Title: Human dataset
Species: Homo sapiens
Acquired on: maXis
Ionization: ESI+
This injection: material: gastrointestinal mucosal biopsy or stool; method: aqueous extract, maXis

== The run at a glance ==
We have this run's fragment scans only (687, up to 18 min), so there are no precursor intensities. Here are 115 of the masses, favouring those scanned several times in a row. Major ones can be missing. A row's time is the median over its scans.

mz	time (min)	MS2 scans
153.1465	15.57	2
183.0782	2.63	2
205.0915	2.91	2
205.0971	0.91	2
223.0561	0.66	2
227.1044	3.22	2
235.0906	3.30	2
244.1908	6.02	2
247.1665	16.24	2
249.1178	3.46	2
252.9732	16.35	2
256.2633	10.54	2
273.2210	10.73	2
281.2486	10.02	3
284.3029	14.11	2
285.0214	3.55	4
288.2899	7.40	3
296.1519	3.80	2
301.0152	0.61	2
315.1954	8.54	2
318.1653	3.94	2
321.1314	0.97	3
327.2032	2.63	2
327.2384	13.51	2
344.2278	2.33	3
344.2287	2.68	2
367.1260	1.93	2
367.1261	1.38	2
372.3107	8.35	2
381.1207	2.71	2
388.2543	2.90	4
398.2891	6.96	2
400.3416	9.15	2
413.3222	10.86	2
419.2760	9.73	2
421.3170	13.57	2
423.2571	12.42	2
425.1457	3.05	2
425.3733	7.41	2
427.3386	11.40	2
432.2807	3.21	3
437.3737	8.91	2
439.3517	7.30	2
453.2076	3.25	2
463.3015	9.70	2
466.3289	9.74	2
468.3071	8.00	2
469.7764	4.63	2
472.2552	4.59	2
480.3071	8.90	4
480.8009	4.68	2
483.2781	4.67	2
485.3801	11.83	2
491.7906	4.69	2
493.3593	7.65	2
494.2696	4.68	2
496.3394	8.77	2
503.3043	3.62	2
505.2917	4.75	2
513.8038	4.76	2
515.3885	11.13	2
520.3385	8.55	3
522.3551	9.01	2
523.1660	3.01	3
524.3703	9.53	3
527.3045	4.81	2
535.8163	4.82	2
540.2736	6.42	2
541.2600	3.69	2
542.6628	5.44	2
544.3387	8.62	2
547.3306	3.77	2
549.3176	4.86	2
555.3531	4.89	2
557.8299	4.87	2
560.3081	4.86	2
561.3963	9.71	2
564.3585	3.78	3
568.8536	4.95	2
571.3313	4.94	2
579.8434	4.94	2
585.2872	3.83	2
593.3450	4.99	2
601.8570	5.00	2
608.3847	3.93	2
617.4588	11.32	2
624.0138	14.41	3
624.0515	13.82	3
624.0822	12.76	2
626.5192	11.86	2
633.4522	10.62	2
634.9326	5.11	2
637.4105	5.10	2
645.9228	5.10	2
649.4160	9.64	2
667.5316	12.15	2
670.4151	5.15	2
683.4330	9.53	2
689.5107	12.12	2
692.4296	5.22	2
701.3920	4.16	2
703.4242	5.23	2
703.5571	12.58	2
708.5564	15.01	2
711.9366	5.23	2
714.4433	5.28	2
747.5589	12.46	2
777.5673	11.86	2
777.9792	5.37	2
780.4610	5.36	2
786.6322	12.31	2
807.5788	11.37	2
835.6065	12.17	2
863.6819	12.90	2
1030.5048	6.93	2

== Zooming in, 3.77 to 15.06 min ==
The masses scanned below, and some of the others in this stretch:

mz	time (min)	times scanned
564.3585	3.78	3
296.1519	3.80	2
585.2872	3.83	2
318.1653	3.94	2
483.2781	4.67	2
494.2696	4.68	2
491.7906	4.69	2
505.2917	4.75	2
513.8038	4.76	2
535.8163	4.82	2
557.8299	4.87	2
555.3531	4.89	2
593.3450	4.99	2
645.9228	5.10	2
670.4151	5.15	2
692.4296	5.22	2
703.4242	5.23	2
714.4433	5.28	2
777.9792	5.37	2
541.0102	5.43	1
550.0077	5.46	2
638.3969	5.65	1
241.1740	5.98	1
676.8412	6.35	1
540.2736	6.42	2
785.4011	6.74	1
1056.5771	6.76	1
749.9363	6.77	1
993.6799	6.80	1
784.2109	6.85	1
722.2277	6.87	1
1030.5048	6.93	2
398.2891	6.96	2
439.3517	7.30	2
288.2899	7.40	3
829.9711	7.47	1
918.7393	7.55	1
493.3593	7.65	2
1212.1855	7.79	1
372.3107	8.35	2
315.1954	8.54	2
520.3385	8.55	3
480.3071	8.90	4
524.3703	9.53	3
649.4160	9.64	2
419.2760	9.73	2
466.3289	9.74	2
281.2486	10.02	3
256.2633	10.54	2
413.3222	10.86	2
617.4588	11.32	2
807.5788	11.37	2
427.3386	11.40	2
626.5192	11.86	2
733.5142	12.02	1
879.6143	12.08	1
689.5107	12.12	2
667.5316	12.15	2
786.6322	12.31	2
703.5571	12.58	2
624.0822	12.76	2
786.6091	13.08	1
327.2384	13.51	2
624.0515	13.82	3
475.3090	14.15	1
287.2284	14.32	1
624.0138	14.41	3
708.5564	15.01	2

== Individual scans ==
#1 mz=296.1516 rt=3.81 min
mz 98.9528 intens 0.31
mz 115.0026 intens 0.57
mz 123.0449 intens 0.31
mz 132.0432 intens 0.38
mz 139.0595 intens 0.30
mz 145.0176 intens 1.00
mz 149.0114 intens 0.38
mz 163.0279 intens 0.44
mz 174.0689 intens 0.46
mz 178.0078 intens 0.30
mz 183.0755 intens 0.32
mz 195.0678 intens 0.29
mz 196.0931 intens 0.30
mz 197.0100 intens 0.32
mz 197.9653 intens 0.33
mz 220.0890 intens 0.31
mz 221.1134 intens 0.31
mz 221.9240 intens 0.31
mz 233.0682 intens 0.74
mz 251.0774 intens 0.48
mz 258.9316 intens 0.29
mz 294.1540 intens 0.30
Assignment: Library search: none. Formula: undetermined. Fragments with one fitting formula: 123.0449 C7H7O2+, 115.0026 C4H3O4+.

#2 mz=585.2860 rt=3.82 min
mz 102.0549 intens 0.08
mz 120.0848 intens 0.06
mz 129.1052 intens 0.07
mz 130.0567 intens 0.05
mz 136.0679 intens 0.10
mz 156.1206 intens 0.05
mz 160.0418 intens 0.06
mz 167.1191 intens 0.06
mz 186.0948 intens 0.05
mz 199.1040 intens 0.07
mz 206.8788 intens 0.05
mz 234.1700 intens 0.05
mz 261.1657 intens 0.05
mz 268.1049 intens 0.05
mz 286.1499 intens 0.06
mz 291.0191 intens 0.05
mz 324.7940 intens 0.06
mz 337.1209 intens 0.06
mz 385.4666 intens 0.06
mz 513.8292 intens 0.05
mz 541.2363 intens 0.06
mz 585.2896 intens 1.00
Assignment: Tentative composition C24H50KO13+. This ion alone may not settle the call.

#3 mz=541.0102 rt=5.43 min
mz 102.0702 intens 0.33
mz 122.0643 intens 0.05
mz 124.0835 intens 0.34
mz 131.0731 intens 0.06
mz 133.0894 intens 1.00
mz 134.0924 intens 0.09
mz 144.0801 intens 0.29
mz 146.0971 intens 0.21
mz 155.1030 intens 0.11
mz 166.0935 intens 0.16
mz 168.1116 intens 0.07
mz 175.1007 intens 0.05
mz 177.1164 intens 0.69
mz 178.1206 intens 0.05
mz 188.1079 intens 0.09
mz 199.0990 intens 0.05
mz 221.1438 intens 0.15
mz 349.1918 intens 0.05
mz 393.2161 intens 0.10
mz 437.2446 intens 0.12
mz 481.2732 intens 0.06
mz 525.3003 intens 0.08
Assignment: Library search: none. Formula: undetermined. Fragments with one fitting formula: 146.0971 C10H12N+, 144.0801 C10H10N+.

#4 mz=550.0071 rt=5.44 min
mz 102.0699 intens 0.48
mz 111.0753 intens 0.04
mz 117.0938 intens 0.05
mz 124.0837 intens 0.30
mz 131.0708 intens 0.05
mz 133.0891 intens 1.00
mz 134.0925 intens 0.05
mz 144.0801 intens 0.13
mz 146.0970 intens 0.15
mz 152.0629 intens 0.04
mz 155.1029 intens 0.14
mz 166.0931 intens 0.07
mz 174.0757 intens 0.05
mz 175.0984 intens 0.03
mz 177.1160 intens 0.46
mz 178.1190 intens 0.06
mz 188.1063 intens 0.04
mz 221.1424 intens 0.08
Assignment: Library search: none. Formula: undetermined. Fragments with one fitting formula: 146.0970 C10H12N+, 144.0801 C10H10N+.

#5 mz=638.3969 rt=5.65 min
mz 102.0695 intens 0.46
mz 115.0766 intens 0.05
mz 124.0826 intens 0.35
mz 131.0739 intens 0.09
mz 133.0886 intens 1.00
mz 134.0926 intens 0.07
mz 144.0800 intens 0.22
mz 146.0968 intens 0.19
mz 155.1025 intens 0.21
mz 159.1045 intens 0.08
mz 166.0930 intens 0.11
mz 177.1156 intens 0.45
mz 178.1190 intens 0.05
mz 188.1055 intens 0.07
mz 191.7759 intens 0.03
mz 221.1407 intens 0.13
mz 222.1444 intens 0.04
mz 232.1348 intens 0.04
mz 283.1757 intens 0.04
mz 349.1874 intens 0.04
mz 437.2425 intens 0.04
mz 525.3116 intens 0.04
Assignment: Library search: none. Formula: undetermined. Fragments with one fitting formula: 146.0968 C10H12N+, 144.0800 C10H10N+.

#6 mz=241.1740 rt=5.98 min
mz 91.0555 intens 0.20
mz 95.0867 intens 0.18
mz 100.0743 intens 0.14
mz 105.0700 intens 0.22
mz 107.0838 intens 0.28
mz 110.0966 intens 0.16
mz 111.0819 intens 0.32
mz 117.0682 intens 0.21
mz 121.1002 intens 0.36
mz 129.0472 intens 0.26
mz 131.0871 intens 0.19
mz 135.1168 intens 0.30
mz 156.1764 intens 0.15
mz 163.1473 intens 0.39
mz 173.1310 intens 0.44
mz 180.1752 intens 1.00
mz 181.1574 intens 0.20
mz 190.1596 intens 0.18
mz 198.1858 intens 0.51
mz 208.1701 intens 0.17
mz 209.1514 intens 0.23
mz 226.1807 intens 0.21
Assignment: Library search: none. Formula: undetermined. Fragments with one fitting formula: 135.1168 C10H15+, 110.0966 C7H12N+.

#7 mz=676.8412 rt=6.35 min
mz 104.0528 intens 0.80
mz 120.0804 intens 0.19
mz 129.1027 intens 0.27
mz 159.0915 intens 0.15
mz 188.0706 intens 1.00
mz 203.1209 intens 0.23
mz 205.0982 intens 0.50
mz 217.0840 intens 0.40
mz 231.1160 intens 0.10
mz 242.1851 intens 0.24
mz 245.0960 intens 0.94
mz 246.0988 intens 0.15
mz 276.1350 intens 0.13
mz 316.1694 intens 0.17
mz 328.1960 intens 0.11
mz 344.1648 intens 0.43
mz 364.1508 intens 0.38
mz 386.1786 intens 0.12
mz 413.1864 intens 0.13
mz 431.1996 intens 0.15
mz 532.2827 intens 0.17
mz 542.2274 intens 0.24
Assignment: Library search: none. Formula: undetermined. Fragments with one fitting formula: 129.1027 C6H13N2O+, 120.0804 C8H10N+.

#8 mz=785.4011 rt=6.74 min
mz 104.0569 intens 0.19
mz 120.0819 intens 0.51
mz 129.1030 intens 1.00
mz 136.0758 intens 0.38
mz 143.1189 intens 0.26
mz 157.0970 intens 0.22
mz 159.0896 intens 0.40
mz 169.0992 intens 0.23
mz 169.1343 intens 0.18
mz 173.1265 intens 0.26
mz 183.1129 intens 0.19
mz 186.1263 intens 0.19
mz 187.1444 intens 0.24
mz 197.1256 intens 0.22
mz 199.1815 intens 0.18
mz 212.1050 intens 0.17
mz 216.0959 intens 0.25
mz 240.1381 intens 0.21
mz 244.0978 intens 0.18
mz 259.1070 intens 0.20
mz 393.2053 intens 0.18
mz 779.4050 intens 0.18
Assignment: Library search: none. Formula: undetermined. Fragments with one fitting formula: 169.1343 C9H17N2O+, 129.1030 C6H13N2O+.

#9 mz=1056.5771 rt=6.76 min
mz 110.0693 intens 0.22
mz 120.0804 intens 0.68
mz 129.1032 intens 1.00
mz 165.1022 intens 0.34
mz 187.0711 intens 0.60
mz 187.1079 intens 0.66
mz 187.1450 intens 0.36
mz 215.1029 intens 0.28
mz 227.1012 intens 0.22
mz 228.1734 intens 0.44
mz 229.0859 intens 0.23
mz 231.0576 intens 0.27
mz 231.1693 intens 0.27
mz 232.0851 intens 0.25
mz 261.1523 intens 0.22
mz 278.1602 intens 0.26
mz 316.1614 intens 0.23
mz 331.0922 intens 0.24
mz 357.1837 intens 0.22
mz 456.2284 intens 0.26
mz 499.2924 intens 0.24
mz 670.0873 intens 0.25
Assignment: Tentative composition C48H93NNaO18P2+. This ion alone may not settle the call.
Fragment ions: 278.1602 C12H24NO6+; 231.1693 C14H24NaO+; 187.1079 C11H16NaO+; 120.0804 C8H10N+

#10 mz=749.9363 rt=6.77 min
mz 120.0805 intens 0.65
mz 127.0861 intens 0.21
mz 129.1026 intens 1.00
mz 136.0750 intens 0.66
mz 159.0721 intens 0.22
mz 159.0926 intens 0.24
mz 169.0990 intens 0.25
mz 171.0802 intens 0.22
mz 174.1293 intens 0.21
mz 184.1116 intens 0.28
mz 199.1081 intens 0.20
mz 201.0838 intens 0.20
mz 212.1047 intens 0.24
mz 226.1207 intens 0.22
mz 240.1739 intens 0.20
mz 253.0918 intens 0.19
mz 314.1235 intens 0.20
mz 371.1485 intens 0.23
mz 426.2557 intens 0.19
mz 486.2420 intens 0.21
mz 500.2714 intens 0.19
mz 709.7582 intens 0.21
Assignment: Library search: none. Formula: undetermined. Fragments with one fitting formula: 129.1026 C6H13N2O+, 120.0805 C8H10N+.

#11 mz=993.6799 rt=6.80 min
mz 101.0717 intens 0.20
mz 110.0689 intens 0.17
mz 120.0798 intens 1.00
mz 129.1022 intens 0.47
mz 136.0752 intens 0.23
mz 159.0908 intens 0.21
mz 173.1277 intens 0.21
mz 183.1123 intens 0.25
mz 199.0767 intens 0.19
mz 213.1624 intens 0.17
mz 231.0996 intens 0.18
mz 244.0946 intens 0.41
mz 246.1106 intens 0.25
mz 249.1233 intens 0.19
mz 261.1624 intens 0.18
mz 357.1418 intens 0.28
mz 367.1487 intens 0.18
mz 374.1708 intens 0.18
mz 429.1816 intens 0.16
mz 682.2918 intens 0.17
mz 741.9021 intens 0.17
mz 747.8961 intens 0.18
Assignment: Tentative composition C48H101N2O14P2+. What was isolated is the M+2 isotope of that ion.

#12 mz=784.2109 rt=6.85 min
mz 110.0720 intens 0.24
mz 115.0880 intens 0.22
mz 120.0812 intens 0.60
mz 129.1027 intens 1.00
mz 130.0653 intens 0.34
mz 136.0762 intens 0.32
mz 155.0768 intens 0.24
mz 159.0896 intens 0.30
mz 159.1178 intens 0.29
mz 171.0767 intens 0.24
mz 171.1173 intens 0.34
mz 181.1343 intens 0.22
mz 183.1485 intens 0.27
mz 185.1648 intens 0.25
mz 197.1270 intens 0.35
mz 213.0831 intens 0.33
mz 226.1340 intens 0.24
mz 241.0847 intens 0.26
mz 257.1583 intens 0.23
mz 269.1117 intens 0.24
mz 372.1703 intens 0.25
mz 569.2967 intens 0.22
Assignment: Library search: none. Formula: undetermined. Fragments with one fitting formula: 171.1173 C13H15+, 136.0762 C8H10NO+, 130.0653 C9H8N+, 129.1027 C6H13N2O+, 120.0812 C8H10N+.

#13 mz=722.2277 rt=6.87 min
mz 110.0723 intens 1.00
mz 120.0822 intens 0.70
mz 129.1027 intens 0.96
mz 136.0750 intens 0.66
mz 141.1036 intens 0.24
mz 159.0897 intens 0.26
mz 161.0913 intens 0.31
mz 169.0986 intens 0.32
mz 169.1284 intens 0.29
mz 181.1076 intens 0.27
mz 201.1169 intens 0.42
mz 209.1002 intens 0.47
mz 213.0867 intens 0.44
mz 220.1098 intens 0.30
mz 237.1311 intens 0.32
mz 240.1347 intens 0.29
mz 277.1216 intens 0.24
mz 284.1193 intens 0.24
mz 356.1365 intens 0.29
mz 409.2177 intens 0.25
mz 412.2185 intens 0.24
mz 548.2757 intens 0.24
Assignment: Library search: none. Formula: undetermined. Fragments with one fitting formula: 129.1027 C6H13N2O+.

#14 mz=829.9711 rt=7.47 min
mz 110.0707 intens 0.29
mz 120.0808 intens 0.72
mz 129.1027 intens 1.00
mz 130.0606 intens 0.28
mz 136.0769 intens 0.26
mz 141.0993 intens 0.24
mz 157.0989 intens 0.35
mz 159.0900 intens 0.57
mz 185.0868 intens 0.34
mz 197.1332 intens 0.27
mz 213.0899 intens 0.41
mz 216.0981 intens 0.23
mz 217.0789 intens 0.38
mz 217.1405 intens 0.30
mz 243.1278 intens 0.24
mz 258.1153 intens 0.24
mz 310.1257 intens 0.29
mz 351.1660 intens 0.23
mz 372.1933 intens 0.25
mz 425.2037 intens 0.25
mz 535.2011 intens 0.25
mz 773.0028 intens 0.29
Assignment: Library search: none. Formula: undetermined. Fragments with one fitting formula: 129.1027 C6H13N2O+, 120.0808 C8H10N+.

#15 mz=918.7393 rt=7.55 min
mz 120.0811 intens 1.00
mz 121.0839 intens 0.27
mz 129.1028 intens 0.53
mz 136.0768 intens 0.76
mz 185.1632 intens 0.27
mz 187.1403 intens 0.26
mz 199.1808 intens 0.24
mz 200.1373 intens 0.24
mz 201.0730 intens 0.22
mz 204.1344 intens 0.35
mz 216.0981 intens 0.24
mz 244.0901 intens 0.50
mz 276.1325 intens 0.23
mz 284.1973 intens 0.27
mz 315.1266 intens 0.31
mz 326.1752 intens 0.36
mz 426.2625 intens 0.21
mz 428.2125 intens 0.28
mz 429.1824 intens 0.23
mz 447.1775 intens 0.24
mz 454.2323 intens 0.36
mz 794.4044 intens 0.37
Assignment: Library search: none. Formula: undetermined. Fragments with one fitting formula: 129.1028 C6H13N2O+, 120.0811 C8H10N+.

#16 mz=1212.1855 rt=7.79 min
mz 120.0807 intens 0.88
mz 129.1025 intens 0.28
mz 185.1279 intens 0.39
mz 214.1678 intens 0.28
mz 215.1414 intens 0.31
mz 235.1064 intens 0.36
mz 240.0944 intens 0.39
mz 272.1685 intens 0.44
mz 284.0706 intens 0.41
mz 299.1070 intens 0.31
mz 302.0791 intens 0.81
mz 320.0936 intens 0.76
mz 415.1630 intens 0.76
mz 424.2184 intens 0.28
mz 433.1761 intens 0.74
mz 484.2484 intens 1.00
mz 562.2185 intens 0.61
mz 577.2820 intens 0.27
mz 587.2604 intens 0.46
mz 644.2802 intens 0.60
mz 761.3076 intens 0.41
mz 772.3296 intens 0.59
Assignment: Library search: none. Formula: undetermined. Fragments with one fitting formula: 120.0807 C8H10N+.

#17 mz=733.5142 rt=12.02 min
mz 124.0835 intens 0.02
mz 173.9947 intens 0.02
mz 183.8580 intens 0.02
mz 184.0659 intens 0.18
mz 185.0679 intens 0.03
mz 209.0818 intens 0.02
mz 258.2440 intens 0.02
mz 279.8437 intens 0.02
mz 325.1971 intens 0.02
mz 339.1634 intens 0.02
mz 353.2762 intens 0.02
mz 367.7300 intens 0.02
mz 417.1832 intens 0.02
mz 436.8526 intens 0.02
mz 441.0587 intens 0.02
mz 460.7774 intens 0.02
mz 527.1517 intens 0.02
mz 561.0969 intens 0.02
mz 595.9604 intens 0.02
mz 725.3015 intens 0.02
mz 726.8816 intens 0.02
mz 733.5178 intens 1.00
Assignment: Tentative composition C41H75NaO7P+. This ion alone may not settle the call.

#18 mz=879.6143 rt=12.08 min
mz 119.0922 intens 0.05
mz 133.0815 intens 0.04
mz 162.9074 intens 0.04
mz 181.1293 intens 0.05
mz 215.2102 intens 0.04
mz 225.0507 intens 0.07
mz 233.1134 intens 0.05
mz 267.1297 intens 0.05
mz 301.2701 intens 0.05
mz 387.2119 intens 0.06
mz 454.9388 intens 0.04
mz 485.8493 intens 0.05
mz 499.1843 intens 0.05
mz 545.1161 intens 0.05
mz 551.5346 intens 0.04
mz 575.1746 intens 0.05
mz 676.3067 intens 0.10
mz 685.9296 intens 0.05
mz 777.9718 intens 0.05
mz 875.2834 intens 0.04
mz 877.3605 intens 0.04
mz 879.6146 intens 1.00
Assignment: Tentative composition C48H89NaO10P+. This ion alone may not settle the call.

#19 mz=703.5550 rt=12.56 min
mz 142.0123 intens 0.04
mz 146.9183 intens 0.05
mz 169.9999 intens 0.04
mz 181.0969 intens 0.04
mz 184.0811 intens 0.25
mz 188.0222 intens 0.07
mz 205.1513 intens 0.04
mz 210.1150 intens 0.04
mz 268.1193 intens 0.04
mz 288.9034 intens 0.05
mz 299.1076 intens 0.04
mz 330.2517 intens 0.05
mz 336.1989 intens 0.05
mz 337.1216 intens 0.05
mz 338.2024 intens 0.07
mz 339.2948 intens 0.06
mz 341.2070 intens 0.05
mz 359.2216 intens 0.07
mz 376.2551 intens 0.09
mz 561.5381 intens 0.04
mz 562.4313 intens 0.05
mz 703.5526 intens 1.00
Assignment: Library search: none. Formula: undetermined. Fragments with one fitting formula: 142.0123 C5H4NO4+.

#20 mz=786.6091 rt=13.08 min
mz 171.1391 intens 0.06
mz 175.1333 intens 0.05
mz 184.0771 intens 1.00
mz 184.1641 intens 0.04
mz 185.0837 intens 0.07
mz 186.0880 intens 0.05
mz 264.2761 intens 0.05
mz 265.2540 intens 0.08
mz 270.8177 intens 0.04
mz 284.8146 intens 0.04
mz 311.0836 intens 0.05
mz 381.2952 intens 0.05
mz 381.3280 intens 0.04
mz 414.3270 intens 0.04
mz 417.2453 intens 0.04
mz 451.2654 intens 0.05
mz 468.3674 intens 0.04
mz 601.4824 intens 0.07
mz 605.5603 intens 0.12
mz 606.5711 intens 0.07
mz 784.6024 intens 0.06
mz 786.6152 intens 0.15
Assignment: Tentative composition C43H85N3O7P+.

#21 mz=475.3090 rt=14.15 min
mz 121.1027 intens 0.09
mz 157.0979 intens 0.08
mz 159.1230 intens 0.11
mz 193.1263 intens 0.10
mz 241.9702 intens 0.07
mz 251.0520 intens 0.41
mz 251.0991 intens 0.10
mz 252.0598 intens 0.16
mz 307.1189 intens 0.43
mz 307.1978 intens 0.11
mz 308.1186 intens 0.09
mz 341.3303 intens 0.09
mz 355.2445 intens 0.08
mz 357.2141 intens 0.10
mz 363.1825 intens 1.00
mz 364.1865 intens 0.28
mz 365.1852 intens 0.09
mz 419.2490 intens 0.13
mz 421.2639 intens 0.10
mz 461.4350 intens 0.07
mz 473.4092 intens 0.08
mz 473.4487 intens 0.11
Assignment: Tentative composition C34H39N2+. Some main peaks are unassigned, so the spectrum may be mixed.

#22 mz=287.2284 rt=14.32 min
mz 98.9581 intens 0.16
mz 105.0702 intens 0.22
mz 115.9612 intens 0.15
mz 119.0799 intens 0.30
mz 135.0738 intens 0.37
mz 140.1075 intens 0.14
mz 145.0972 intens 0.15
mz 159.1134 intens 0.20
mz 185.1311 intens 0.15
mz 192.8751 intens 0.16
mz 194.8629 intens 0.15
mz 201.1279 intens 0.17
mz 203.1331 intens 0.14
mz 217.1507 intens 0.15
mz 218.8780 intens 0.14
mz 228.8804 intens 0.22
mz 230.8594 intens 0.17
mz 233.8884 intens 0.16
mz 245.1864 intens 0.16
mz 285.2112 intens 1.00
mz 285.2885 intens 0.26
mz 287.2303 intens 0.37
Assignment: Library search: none. Formula: undetermined.

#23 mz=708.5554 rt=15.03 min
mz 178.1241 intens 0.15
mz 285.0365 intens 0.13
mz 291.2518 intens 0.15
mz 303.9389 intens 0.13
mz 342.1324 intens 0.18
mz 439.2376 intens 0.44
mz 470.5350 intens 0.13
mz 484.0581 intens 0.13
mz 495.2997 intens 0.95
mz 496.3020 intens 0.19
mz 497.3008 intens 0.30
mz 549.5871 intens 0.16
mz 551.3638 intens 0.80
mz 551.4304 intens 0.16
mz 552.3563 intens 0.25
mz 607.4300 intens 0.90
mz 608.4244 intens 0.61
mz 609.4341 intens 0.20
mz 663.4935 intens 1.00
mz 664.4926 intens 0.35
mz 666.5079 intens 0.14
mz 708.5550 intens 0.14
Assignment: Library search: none. Formula: undetermined. Mass differences fit C3H6 to 666.5079, C2H7N to 663.4935.

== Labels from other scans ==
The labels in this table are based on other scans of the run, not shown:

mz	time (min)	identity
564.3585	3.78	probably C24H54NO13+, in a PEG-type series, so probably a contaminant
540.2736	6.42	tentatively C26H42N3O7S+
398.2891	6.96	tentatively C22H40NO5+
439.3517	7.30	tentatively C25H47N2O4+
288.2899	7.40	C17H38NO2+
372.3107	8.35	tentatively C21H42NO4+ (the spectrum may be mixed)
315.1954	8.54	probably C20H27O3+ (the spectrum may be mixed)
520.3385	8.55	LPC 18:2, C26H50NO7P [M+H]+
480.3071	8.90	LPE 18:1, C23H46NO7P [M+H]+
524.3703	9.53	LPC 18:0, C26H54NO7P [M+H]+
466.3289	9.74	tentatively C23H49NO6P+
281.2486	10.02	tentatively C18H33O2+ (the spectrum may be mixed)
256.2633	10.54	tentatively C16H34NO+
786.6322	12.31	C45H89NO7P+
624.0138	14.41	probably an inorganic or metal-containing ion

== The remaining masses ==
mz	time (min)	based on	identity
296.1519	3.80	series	likely a PEG-type polymer or detergent, in a series with steps of C2H4O
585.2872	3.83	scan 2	tentatively C24H50KO13+, in a PEG-type series, so probably a contaminant
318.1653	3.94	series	likely a PEG-type polymer or detergent, in a series with steps of C2H4O
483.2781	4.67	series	likely a PEG-type polymer or detergent, in a series with steps of C2H4O
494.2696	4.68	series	likely a PEG-type polymer or detergent, in a series with steps of C2H4O
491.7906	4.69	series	likely a PEG-type polymer or detergent, in a series with steps of C2H4O
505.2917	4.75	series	likely a PEG-type polymer or detergent, in a series with steps of C2H4O
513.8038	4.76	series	likely a PEG-type polymer or detergent, in a series with steps of C2H4O
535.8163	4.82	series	likely a PEG-type polymer or detergent, in a series with steps of C2H4O
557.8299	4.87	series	likely a PEG-type polymer or detergent, in a series with steps of C2H4O
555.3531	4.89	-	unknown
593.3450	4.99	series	likely a PEG-type polymer or detergent, in a series with steps of C2H4O
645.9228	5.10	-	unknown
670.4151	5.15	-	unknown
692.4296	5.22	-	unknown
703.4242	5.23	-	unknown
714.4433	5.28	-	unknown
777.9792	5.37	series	likely a PEG-type polymer or detergent, in a series with steps of C2H4O
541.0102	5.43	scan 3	unknown
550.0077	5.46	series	likely a PEG-type polymer or detergent, in a series with steps of C2H4O
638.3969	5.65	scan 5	unknown
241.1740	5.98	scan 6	unknown
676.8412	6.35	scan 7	unknown
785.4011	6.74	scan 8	unknown
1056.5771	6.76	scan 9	tentatively C48H93NNaO18P2+
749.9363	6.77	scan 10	unknown
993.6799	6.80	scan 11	perhaps an isotope peak of C48H101N2O14P2+
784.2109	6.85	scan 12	unknown
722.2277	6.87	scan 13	unknown
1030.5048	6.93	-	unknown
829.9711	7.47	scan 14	unknown
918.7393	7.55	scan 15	unknown
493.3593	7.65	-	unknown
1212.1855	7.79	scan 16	unknown
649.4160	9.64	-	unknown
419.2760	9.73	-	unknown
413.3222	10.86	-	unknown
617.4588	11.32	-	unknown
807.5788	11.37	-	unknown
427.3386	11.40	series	likely a PEG-type polymer or detergent, in a series with steps of C2H4O
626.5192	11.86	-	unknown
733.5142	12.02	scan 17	tentatively C41H75NaO7P+
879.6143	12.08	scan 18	tentatively C48H89NaO10P+
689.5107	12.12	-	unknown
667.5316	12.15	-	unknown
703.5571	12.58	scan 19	unknown
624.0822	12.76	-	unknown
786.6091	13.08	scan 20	tentatively C43H85N3O7P+
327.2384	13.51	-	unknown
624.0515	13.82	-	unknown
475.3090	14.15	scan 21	tentatively C34H39N2+ (the spectrum may be mixed)
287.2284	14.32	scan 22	unknown
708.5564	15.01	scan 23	unknown